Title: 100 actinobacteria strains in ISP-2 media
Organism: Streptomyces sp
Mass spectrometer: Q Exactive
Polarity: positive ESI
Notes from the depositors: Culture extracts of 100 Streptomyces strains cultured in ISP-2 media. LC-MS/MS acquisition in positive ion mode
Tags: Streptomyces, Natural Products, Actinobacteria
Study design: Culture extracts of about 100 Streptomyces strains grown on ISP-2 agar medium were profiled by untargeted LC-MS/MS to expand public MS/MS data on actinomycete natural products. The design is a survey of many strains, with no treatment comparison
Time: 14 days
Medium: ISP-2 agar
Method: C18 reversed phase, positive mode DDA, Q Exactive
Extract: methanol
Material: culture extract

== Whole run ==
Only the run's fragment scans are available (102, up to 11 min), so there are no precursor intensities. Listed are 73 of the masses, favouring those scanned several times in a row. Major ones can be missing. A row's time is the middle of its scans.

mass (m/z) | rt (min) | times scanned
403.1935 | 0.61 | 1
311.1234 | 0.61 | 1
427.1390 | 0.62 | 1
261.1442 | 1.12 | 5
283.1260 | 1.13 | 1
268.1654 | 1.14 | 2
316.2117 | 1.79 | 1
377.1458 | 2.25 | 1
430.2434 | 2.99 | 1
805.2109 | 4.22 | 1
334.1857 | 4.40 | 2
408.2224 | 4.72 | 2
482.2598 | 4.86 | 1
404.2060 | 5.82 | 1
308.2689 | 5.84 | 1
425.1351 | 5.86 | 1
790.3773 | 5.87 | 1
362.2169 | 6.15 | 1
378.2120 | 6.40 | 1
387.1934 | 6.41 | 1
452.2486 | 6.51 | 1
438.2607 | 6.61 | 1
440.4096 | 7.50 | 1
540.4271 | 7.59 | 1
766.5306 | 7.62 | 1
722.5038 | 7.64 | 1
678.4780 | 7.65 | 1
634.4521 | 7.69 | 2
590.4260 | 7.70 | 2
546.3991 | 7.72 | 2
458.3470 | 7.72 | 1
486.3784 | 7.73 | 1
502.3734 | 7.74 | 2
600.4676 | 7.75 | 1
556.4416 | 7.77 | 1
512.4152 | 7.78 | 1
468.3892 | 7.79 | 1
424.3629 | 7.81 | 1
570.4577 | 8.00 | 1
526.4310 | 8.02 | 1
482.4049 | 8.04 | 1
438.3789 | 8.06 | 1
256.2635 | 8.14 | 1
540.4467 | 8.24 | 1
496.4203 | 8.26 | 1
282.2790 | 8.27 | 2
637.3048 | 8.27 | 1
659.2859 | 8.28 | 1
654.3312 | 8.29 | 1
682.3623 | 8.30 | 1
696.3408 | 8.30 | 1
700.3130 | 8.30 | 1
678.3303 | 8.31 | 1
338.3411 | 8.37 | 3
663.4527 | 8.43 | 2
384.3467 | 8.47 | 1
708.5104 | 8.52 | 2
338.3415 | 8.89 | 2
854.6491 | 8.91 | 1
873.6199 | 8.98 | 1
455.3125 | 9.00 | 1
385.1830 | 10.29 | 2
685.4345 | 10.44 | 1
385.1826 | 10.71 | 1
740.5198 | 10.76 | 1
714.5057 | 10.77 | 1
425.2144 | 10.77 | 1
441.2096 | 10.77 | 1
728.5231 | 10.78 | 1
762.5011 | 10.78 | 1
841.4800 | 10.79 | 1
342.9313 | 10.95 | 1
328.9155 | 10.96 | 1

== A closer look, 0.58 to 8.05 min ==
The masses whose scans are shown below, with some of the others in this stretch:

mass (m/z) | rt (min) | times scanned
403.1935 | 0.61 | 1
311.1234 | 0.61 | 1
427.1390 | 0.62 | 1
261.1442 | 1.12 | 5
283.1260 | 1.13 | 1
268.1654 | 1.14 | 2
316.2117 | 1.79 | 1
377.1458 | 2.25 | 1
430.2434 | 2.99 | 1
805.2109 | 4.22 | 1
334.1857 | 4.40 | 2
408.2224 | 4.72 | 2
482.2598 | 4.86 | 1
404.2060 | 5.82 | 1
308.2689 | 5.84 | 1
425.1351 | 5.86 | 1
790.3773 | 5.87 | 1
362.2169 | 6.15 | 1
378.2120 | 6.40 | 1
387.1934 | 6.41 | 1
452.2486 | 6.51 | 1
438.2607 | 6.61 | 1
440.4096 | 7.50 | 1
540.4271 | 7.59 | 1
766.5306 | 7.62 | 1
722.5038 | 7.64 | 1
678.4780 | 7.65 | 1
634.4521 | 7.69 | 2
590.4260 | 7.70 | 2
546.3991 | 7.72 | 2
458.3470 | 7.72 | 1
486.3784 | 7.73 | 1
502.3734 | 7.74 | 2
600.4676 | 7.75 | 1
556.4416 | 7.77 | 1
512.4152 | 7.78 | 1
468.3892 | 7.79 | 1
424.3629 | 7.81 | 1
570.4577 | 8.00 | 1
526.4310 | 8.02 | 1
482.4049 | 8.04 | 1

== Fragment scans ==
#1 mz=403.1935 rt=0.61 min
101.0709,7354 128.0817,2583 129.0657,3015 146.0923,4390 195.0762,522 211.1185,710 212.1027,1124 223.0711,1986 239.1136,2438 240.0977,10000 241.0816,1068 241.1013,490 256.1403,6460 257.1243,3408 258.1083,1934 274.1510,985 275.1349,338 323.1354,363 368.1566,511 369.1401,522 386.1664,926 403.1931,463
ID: Tentatively Gln-Gln-Gln, NC(=O)CCC(N)C(=O)NC(CCC(N)=O)C(=O)NC(CCC(N)=O)C(=O)O or a related isomer (C15H26N6O7, [M+H]+). Confidence 0.50.
Fragment ions:
  101.0709 C4H9N2O+
  128.0817 C5H10N3O+
  129.0657 C5H9N2O2+
  146.0923 C5H12N3O2+
  195.0762 C9H11N2O3+
  212.1027 C9H14N3O3+
  223.0711 C10H11N2O4+
  240.0977 C10H14N3O4+
  241.0816 C10H13N2O5+
  257.1243 C10H17N4O4+
  258.1083 C10H16N3O5+
  274.1510 C10H20N5O4+
  368.1566 C15H22N5O6+ (loss of H2O + NH3)
  386.1664 C15H24N5O7+ (loss of NH3)
  403.1931 C15H27N6O7+ (precursor)

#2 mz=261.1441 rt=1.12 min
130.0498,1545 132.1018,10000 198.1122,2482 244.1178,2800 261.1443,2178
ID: Tentatively gamma-Glutamylleucine, CC(C)CC(NC(=O)CCC(N)C(=O)O)C(=O)O or a related isomer (C11H20N2O5, [M+H]+). Confidence 0.67. Likely class: Carboxylic acids and derivatives.
Fragment ions:
  130.0498 C5H8NO3+
  132.1018 C6H14NO2+
  198.1122 C10H16NO3+ (loss of CH5NO2)
  244.1178 C11H18NO5+ (loss of NH3)
  261.1443 C11H21N2O5+ (precursor)

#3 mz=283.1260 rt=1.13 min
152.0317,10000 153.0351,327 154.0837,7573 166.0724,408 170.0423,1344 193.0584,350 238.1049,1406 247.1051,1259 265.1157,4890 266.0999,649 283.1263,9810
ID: Elutes with scan 2, and the two masses fit one molecule, C11H20N2O5, as [M+H]+ there and [M+Na]+ here. Tentatively gamma-Glutamylleucine, CC(C)CC(NC(=O)CCC(N)C(=O)O)C(=O)O or a related isomer (C11H20N2O5, [M+Na]+). Confidence 0.54. Likely class: Carboxylic acids and derivatives.
Structure candidates for C11H20N2O5 [M+Na]+, most likely first:
  15% gamma-Glutamylleucine, CC(C)CC(NC(=O)CCC(N)C(=O)O)C(=O)O
  5% gamma-Glu-Ile, CCC(C)C(NC(=O)CCC(N)C(=O)O)C(=O)O
  80% other
Fragment ions:
  152.0317 C5H7NNaO3+
  154.0837 C6H13NNaO2+
  170.0423 C5H9NNaO4+
  238.1049 C10H17NNaO4+ (loss of CH3NO)
  265.1157 C11H18N2NaO4+ (loss of H2O)
  266.0999 C11H17NNaO5+ (loss of NH3)
  283.1263 C11H20N2NaO5+ (precursor)

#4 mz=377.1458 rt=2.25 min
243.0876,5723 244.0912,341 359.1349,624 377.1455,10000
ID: [M+H]+ of C17H20N4O6, probably Riboflavin, Cc1cc2nc3c(=O)[nH]c(=O)nc-3n(CC(O)C(O)C(O)CO)c2cc1C. Confidence 0.90. Likely class: Pteridines and derivatives.
Structure candidates for C17H20N4O6 [M+H]+, most likely first:
  90% Riboflavin, Cc1cc2nc3c(=O)[nH]c(=O)nc-3n(CC(O)C(O)C(O)CO)c2cc1C
  10% other
Fragment ions:
  359.1349 C17H19N4O5+ (loss of H2O)
  377.1455 C17H21N4O6+ (precursor)

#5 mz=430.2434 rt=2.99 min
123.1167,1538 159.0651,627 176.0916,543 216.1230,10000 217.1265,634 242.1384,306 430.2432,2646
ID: [M+H]+ of C21H35NO8, probably COC(=O)CCC(=O)OCCN1C(C)(C)CC(OC(=O)CCC(=O)OC)CC1(C)C. Confidence 0.77. Likely class: Carboxylic acids and derivatives.
Structure candidates for C21H35NO8 [M+H]+, most likely first:
  77% COC(=O)CCC(=O)OCCN1C(C)(C)CC(OC(=O)CCC(=O)OC)CC1(C)C
  23% other
Fragment ions:
  123.1167 C9H15+
  159.0651 C7H11O4+ from *CCOC(=O)CCC(=O)OC
  176.0916 C7H14NO4+
  216.1230 C10H18NO4+
  430.2432 C21H36NO8+ (precursor)

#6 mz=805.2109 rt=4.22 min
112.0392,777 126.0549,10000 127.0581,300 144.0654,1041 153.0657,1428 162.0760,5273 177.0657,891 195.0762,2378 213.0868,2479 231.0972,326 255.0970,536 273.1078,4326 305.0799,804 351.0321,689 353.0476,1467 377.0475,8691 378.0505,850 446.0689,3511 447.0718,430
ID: Small ions: 144.0654 C6H10NO3+, 112.0392 C5H6NO2+. No confident formula. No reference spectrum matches.

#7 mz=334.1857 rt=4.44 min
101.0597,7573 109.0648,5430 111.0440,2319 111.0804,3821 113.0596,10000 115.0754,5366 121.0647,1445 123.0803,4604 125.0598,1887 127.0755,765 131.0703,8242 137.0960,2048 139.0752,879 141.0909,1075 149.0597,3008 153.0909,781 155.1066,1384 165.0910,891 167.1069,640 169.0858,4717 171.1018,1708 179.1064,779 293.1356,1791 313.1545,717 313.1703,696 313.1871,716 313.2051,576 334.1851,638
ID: Likely formula C15H24O7 ([M+NH4]+, ion C15H28NO7+). Confidence 0.87.
Fragment ions:
  101.0597 C5H9O2+
  109.0648 C7H9O+
  111.0440 C6H7O2+
  111.0804 C7H11O+
  113.0596 C6H9O2+
  115.0754 C6H11O2+
  121.0647 C8H9O+
  125.0598 C7H9O2+
  127.0755 C7H11O2+
  131.0703 C6H11O3+
  137.0960 C9H13O+
  139.0752 C8H11O2+
  141.0909 C8H13O2+
  149.0597 C9H9O2+
  153.0909 C9H13O2+
  155.1066 C9H15O2+
  165.0910 C10H13O2+
  167.1069 C10H15O2+
  169.0858 C9H13O3+
  171.1018 C9H15O3+
  179.1064 C11H15O2+
  334.1851 C15H28NO7+ (precursor)

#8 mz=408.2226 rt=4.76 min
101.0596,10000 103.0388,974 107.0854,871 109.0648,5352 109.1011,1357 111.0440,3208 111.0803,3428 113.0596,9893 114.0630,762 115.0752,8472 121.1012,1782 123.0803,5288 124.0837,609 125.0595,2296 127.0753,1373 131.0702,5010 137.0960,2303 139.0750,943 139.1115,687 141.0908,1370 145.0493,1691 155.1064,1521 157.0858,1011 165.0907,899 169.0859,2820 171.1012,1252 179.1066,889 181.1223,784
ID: Likely formula C18H30O9 ([M+NH4]+, ion C18H34NO9+). Confidence 0.76.
Fragment ions:
  101.0596 C5H9O2+
  103.0388 C4H7O3+
  107.0854 C8H11+
  109.0648 C7H9O+
  109.1011 C8H13+
  111.0440 C6H7O2+
  111.0803 C7H11O+
  113.0596 C6H9O2+
  115.0752 C6H11O2+
  121.1012 C9H13+
  125.0595 C7H9O2+
  127.0753 C7H11O2+
  131.0702 C6H11O3+
  137.0960 C9H13O+
  139.0750 C8H11O2+
  139.1115 C9H15O+
  141.0908 C8H13O2+
  145.0493 C6H9O4+
  155.1064 C9H15O2+
  157.0858 C8H13O3+
  165.0907 C10H13O2+
  169.0859 C9H13O3+
  171.1012 C9H15O3+
  179.1066 C11H15O2+
  181.1223 C11H17O2+

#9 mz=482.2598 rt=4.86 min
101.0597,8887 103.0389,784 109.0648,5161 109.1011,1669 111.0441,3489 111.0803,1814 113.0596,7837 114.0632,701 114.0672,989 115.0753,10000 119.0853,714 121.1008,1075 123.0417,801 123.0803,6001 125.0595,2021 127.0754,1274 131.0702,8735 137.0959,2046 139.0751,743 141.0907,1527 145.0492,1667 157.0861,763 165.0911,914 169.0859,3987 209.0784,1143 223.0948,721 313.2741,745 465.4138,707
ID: Tentative formulas, best first: C21H40NO11+, score 0.87. Top candidate: [M+NH4]+ of C21H36O11. If C21H40NO11+: fragment formulas: 313.2741 C19H37O3+, 169.0859 C9H13O3+, 165.0911 C10H13O2+, 157.0861 C8H13O3+, 145.0492 C6H9O4+, 141.0907 C8H13O2+, 139.0751 C8H11O2+, 137.0959 C9H13O+, 131.0702 C6H11O3+, 127.0754 C7H11O2+, 125.0595 C7H9O2+, 121.1008 C9H13+, 119.0853 C9H11+, 115.0753 C6H11O2+, 113.0596 C6H9O2+, 111.0803 C7H11O+, 111.0441 C6H7O2+, 109.1011 C8H13+, 109.0648 C7H9O+, 103.0389 C4H7O3+, 101.0597 C5H9O2+. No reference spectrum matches.

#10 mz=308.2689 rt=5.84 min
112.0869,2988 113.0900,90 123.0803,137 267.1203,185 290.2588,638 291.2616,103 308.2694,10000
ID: Likely formula C18H33N3O ([M+H]+, ion C18H34N3O+). Confidence 0.93. Likely class: Fatty Acyls.
Fragment ions:
  112.0869 C5H10N3+
  290.2588 C18H32N3+ (loss of H2O)
  308.2694 C18H34N3O+ (precursor)

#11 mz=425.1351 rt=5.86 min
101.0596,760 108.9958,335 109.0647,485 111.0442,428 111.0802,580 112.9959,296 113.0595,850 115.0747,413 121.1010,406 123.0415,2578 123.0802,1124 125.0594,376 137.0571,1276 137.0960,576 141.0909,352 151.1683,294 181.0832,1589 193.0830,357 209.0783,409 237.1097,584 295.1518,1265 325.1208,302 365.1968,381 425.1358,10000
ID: Best ion formula, uncertain: C22H26KO6+. Another ion of the same compound would help confirm this.

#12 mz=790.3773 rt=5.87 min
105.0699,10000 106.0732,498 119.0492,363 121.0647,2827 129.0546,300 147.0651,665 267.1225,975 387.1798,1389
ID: Likely formula C22H26O6 ([2M+NH4]+, ion C44H56NO12+). Another ion of the same compound would help confirm this. Confidence 0.77.
Fragment ions:
  105.0699 C8H9+
  121.0647 C8H9O+
  147.0651 C6H11O4+
  267.1225 C14H19O5+
  387.1798 C22H27O6+

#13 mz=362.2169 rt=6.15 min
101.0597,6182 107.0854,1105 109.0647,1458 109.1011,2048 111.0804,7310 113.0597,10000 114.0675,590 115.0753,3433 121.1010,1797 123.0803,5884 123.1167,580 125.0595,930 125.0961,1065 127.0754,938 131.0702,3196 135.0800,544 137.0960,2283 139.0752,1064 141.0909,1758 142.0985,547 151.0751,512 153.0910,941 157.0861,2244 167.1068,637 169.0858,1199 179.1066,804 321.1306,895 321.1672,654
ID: Likely formula C17H28O7 ([M+NH4]+, ion C17H32NO7+). Confidence 0.76.
Fragment ions:
  101.0597 C5H9O2+
  107.0854 C8H11+
  109.0647 C7H9O+
  109.1011 C8H13+
  111.0804 C7H11O+
  113.0597 C6H9O2+
  115.0753 C6H11O2+
  121.1010 C9H13+
  123.1167 C9H15+
  125.0595 C7H9O2+
  125.0961 C8H13O+
  127.0754 C7H11O2+
  131.0702 C6H11O3+
  135.0800 C9H11O+
  137.0960 C9H13O+
  139.0752 C8H11O2+
  141.0909 C8H13O2+
  151.0751 C9H11O2+
  153.0910 C9H13O2+
  157.0861 C8H13O3+
  167.1068 C10H15O2+
  169.0858 C9H13O3+
  179.1066 C11H15O2+

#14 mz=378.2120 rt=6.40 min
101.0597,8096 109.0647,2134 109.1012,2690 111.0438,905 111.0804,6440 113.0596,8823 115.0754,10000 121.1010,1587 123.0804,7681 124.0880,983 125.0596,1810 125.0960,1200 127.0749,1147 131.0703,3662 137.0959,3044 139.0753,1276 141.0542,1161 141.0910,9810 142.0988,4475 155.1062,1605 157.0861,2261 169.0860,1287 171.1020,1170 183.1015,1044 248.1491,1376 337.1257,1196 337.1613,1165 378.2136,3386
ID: Best ion formula, uncertain: C17H32NO8+. Confidence 0.58.
Fragment ions:
  101.0597 C5H9O2+
  109.0647 C7H9O+
  109.1012 C8H13+
  111.0438 C6H7O2+
  111.0804 C7H11O+
  113.0596 C6H9O2+
  115.0754 C6H11O2+
  121.1010 C9H13+
  125.0596 C7H9O2+
  125.0960 C8H13O+
  127.0749 C7H11O2+
  131.0703 C6H11O3+
  137.0959 C9H13O+
  139.0753 C8H11O2+
  141.0542 C7H9O3+
  141.0910 C8H13O2+
  155.1062 C9H15O2+
  157.0861 C8H13O3+
  169.0860 C9H13O3+
  171.1020 C9H15O3+
  183.1015 C10H15O3+
  248.1491 C11H22NO5+
  378.2136 C17H32NO8+ (precursor)

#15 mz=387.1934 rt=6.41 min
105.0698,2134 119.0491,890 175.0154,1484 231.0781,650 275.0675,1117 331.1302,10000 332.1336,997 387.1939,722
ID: Neutral losses: C4H8 to 331.1302. Small ions: 105.0698 C8H9+. Tentative formulas, best first: C19H32O6P+, score 0.48. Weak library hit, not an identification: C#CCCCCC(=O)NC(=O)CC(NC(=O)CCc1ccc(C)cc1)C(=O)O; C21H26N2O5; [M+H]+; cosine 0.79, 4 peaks.

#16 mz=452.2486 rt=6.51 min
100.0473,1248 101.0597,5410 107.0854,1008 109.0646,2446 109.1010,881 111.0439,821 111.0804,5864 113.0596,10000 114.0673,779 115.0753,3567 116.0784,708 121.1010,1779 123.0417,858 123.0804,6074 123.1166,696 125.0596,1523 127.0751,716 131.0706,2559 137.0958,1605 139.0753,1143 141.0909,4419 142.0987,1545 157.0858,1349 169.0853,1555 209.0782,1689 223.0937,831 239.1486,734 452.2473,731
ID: Best ion formula, uncertain: C20H38NO10+. Confidence 0.55.
Fragment ions:
  101.0597 C5H9O2+
  107.0854 C8H11+
  109.0646 C7H9O+
  109.1010 C8H13+
  111.0439 C6H7O2+
  111.0804 C7H11O+
  113.0596 C6H9O2+
  115.0753 C6H11O2+
  121.1010 C9H13+
  123.1166 C9H15+
  125.0596 C7H9O2+
  127.0751 C7H11O2+
  131.0706 C6H11O3+
  137.0958 C9H13O+
  139.0753 C8H11O2+
  141.0909 C8H13O2+
  157.0858 C8H13O3+
  169.0853 C9H13O3+
  239.1486 C10H23O6+
  452.2473 C20H38NO10+ (precursor)

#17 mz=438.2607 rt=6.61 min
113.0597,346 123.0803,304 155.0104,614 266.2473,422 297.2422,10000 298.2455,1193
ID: Fragments are those of a lysophosphatidylethanolamine. Mass fits LPE 15:1, C20H40NO7P, as [M+H]+.
Fragment ions:
  155.0104 C3H8O5P+
  266.2473 C17H32NO+
  297.2422 C18H33O3+

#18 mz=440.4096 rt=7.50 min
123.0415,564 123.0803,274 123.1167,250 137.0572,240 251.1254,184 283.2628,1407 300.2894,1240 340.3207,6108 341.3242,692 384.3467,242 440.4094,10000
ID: Likely formula C27H53NO3 ([M+H]+, ion C27H54NO3+). Confidence 0.93. Likely class: Fatty Acyls.
Structure candidates for C27H53NO3 [M+H]+, most likely first:
  21% CCCCCCCCCCCCCCCC(=O)OCCN1C(C)(C)CC(O)CC1(C)C (in silico)
  79% other
Fragment ions:
  123.1167 C9H15+
  283.2628 C18H35O2+
  300.2894 C18H38NO2+
  340.3207 C21H42NO2+
  440.4094 C27H54NO3+ (precursor)

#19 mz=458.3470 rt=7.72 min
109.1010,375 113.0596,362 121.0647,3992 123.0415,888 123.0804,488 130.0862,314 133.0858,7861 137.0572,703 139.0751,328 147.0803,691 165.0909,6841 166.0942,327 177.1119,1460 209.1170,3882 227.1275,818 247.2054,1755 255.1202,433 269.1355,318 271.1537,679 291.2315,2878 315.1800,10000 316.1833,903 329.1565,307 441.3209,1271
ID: Likely formula C25H44O6 ([M+NH4]+, ion C25H48NO6+). Confidence 0.98. Likely class: Benzene and substituted derivatives.
Structure candidates for C25H44O6 [M+NH4]+, most likely first:
  43% CCCCCCC(C)(C)c1ccc(OCCOCCOCCOCCOCCO)cc1
  11% CCCCCCCCCc1ccc(OCCOCCOCCOCCOCCO)cc1
  4% CCCCCC(C)(CC)c1ccc(OCCOCCOCCOCCOCCO)cc1
  4% CCC(C)CCC(CC)c1ccc(OCCOCCOCCOCCOCCO)cc1
  38% other
Fragment ions:
  121.0647 C8H9O+
  147.0803 C10H11O+
  165.0909 C10H13O2+
  209.1170 C12H17O3+
  227.1275 C12H19O4+
  247.2054 C17H27O+
  271.1537 C14H23O5+
  315.1800 C16H27O6+
  441.3209 C25H45O6+ (loss of NH3)

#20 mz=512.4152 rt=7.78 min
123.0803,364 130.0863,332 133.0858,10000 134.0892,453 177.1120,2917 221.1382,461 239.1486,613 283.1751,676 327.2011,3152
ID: Likely formula C26H54O8 ([M+NH4]+, ion C26H58NO8+). Confidence 0.96.
Structure candidates for C26H54O8 [M+NH4]+, most likely first:
  38% Dodecylheptaglycol, CCCCCCCCCCCCOCCOCCOCCOCCOCCOCCOCCO
  4% CCCCCCCCCCC(C)OCCOCCOCCOCCOCCOCCOCCO (in silico)
  4% CCCCCCCC(CCCC)OCCOCCOCCOCCOCCOCCOCCO
  54% other
Fragment ions:
  133.0858 C6H13O3+
  177.1120 C8H17O4+
  221.1382 C10H21O5+
  239.1486 C10H23O6+
  283.1751 C12H27O7+
  327.2011 C14H31O8+

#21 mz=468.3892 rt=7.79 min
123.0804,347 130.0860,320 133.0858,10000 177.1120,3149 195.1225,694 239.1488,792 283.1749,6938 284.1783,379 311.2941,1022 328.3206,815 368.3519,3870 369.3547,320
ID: Composition C24H54NO7+; not identified further. Confidence 0.96. Likely class: Organooxygen compounds.
Fragment ions:
  195.1225 C8H19O5+
  239.1488 C10H23O6+
  283.1749 C12H27O7+
  368.3519 C23H46NO2+

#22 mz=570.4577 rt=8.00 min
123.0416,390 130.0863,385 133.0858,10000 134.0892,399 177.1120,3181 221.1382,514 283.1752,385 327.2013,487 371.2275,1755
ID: Likely formula C29H60O9 ([M+NH4]+, ion C29H64NO9+). Confidence 0.92. Likely class: Organooxygen compounds.
Structure candidates for C29H60O9 [M+NH4]+, most likely first:
  27% CCCCCCCCCCCC(C)OCCOCCOCCOCCOCCOCCOCCOCCO
  18% CCCCCCCCCCCCCOCCOCCOCCOCCOCCOCCOCCOCCO
  55% other
Fragment ions:
  133.0858 C6H13O3+
  177.1120 C8H17O4+
  221.1382 C10H21O5+
  327.2013 C14H31O8+
  371.2275 C16H35O9+

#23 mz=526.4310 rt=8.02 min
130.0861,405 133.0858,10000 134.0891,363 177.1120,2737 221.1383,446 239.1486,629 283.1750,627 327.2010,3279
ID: Likely formula C27H56O8 ([M+NH4]+, ion C27H60NO8+). Confidence 0.98. Likely class: Organooxygen compounds.
Structure candidates for C27H56O8 [M+NH4]+, most likely first:
  17% CCCCCCCCCCCCCOCCOCCOCCOCCOCCOCCOCCO
  9% CCCCCCCCCCCC(C)OCCOCCOCCOCCOCCOCCOCCO (in silico)
  74% other
Fragment ions:
  239.1486 C10H23O6+
  283.1750 C12H27O7+
  327.2010 C14H31O8+

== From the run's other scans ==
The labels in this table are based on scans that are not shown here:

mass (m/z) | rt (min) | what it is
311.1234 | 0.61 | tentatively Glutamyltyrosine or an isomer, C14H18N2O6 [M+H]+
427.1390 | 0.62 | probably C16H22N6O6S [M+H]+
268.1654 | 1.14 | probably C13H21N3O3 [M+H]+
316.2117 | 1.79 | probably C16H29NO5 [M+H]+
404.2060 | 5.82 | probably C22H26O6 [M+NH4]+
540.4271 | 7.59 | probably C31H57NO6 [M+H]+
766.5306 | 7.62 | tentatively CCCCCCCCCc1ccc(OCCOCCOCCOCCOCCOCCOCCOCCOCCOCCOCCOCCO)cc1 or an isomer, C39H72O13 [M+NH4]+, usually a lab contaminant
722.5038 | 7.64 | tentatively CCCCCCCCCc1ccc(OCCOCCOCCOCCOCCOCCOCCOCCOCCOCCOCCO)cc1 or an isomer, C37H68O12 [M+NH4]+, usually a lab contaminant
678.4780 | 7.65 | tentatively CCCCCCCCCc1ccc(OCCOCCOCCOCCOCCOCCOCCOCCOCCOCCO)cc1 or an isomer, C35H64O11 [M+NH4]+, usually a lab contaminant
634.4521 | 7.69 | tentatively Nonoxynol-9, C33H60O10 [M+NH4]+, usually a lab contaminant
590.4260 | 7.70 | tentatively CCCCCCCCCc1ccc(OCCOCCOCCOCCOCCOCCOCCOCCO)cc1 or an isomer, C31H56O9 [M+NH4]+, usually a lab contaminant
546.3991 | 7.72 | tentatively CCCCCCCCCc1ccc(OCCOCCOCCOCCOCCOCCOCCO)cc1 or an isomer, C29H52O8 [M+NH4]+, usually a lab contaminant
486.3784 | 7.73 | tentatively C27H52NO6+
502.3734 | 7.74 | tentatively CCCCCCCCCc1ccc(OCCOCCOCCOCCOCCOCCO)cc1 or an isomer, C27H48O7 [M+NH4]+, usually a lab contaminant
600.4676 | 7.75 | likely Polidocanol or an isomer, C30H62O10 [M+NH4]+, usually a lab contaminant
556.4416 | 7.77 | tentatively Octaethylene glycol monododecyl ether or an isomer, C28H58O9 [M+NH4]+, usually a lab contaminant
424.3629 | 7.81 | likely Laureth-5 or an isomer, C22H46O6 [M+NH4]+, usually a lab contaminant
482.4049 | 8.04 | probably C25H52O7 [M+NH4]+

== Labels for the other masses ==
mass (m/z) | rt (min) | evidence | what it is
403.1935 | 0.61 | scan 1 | tentatively Gln-Gln-Gln or an isomer, C15H26N6O7 [M+H]+
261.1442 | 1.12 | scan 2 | tentatively gamma-Glutamylleucine or an isomer, C11H20N2O5 [M+H]+
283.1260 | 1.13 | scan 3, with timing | probably [M+Na]+ of the molecule that gives 261.1442 (tentatively gamma-Glutamylleucine or an isomer)
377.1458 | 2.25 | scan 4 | likely Riboflavin, C17H20N4O6 [M+H]+
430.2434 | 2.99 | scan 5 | likely COC(=O)CCC(=O)OCCN1C(C)(C)CC(OC(=O)CCC(=O)OC)CC1(C)C, C21H35NO8 [M+H]+, usually a lab contaminant
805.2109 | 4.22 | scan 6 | unknown
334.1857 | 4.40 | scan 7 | probably C15H24O7 [M+NH4]+
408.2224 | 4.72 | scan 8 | probably C18H30O9 [M+NH4]+
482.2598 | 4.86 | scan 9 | unknown
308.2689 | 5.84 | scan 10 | probably C18H33N3O [M+H]+
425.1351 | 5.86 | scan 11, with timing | probably [M+K]+ of the molecule that gives 404.2060 (C22H26O6)
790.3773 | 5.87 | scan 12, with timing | probably [2M+NH4]+ of the molecule that gives 404.2060 (C22H26O6)
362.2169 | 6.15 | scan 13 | probably C17H28O7 [M+NH4]+
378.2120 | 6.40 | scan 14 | tentatively C17H32NO8+
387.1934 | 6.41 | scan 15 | unknown
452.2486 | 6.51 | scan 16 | tentatively C20H38NO10+
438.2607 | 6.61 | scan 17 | LPE 15:1, C20H40NO7P [M+H]+
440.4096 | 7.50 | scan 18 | probably C27H53NO3 [M+H]+
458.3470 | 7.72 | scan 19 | probably C25H44O6 [M+NH4]+, in a PEG-type series, so probably a contaminant
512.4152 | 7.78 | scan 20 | probably C26H54O8 [M+NH4]+, in a PEG-type series, so probably a contaminant
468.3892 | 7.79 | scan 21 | C24H54NO7+, in a PEG-type series, so probably a contaminant
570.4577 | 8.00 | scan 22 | probably C29H60O9 [M+NH4]+
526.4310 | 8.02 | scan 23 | probably C27H56O8 [M+NH4]+

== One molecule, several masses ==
- At 1.12 min, 2 masses probably come from one molecule, tentatively gamma-Glutamylleucine or an isomer (C11H20N2O5): 261.1442 [M+H]+ and 283.1260 [M+Na]+.
- At 5.82 min, 3 masses probably come from one molecule, C22H26O6: 404.2060 [M+NH4]+, 425.1351 [M+K]+ and 790.3773 [2M+NH4]+.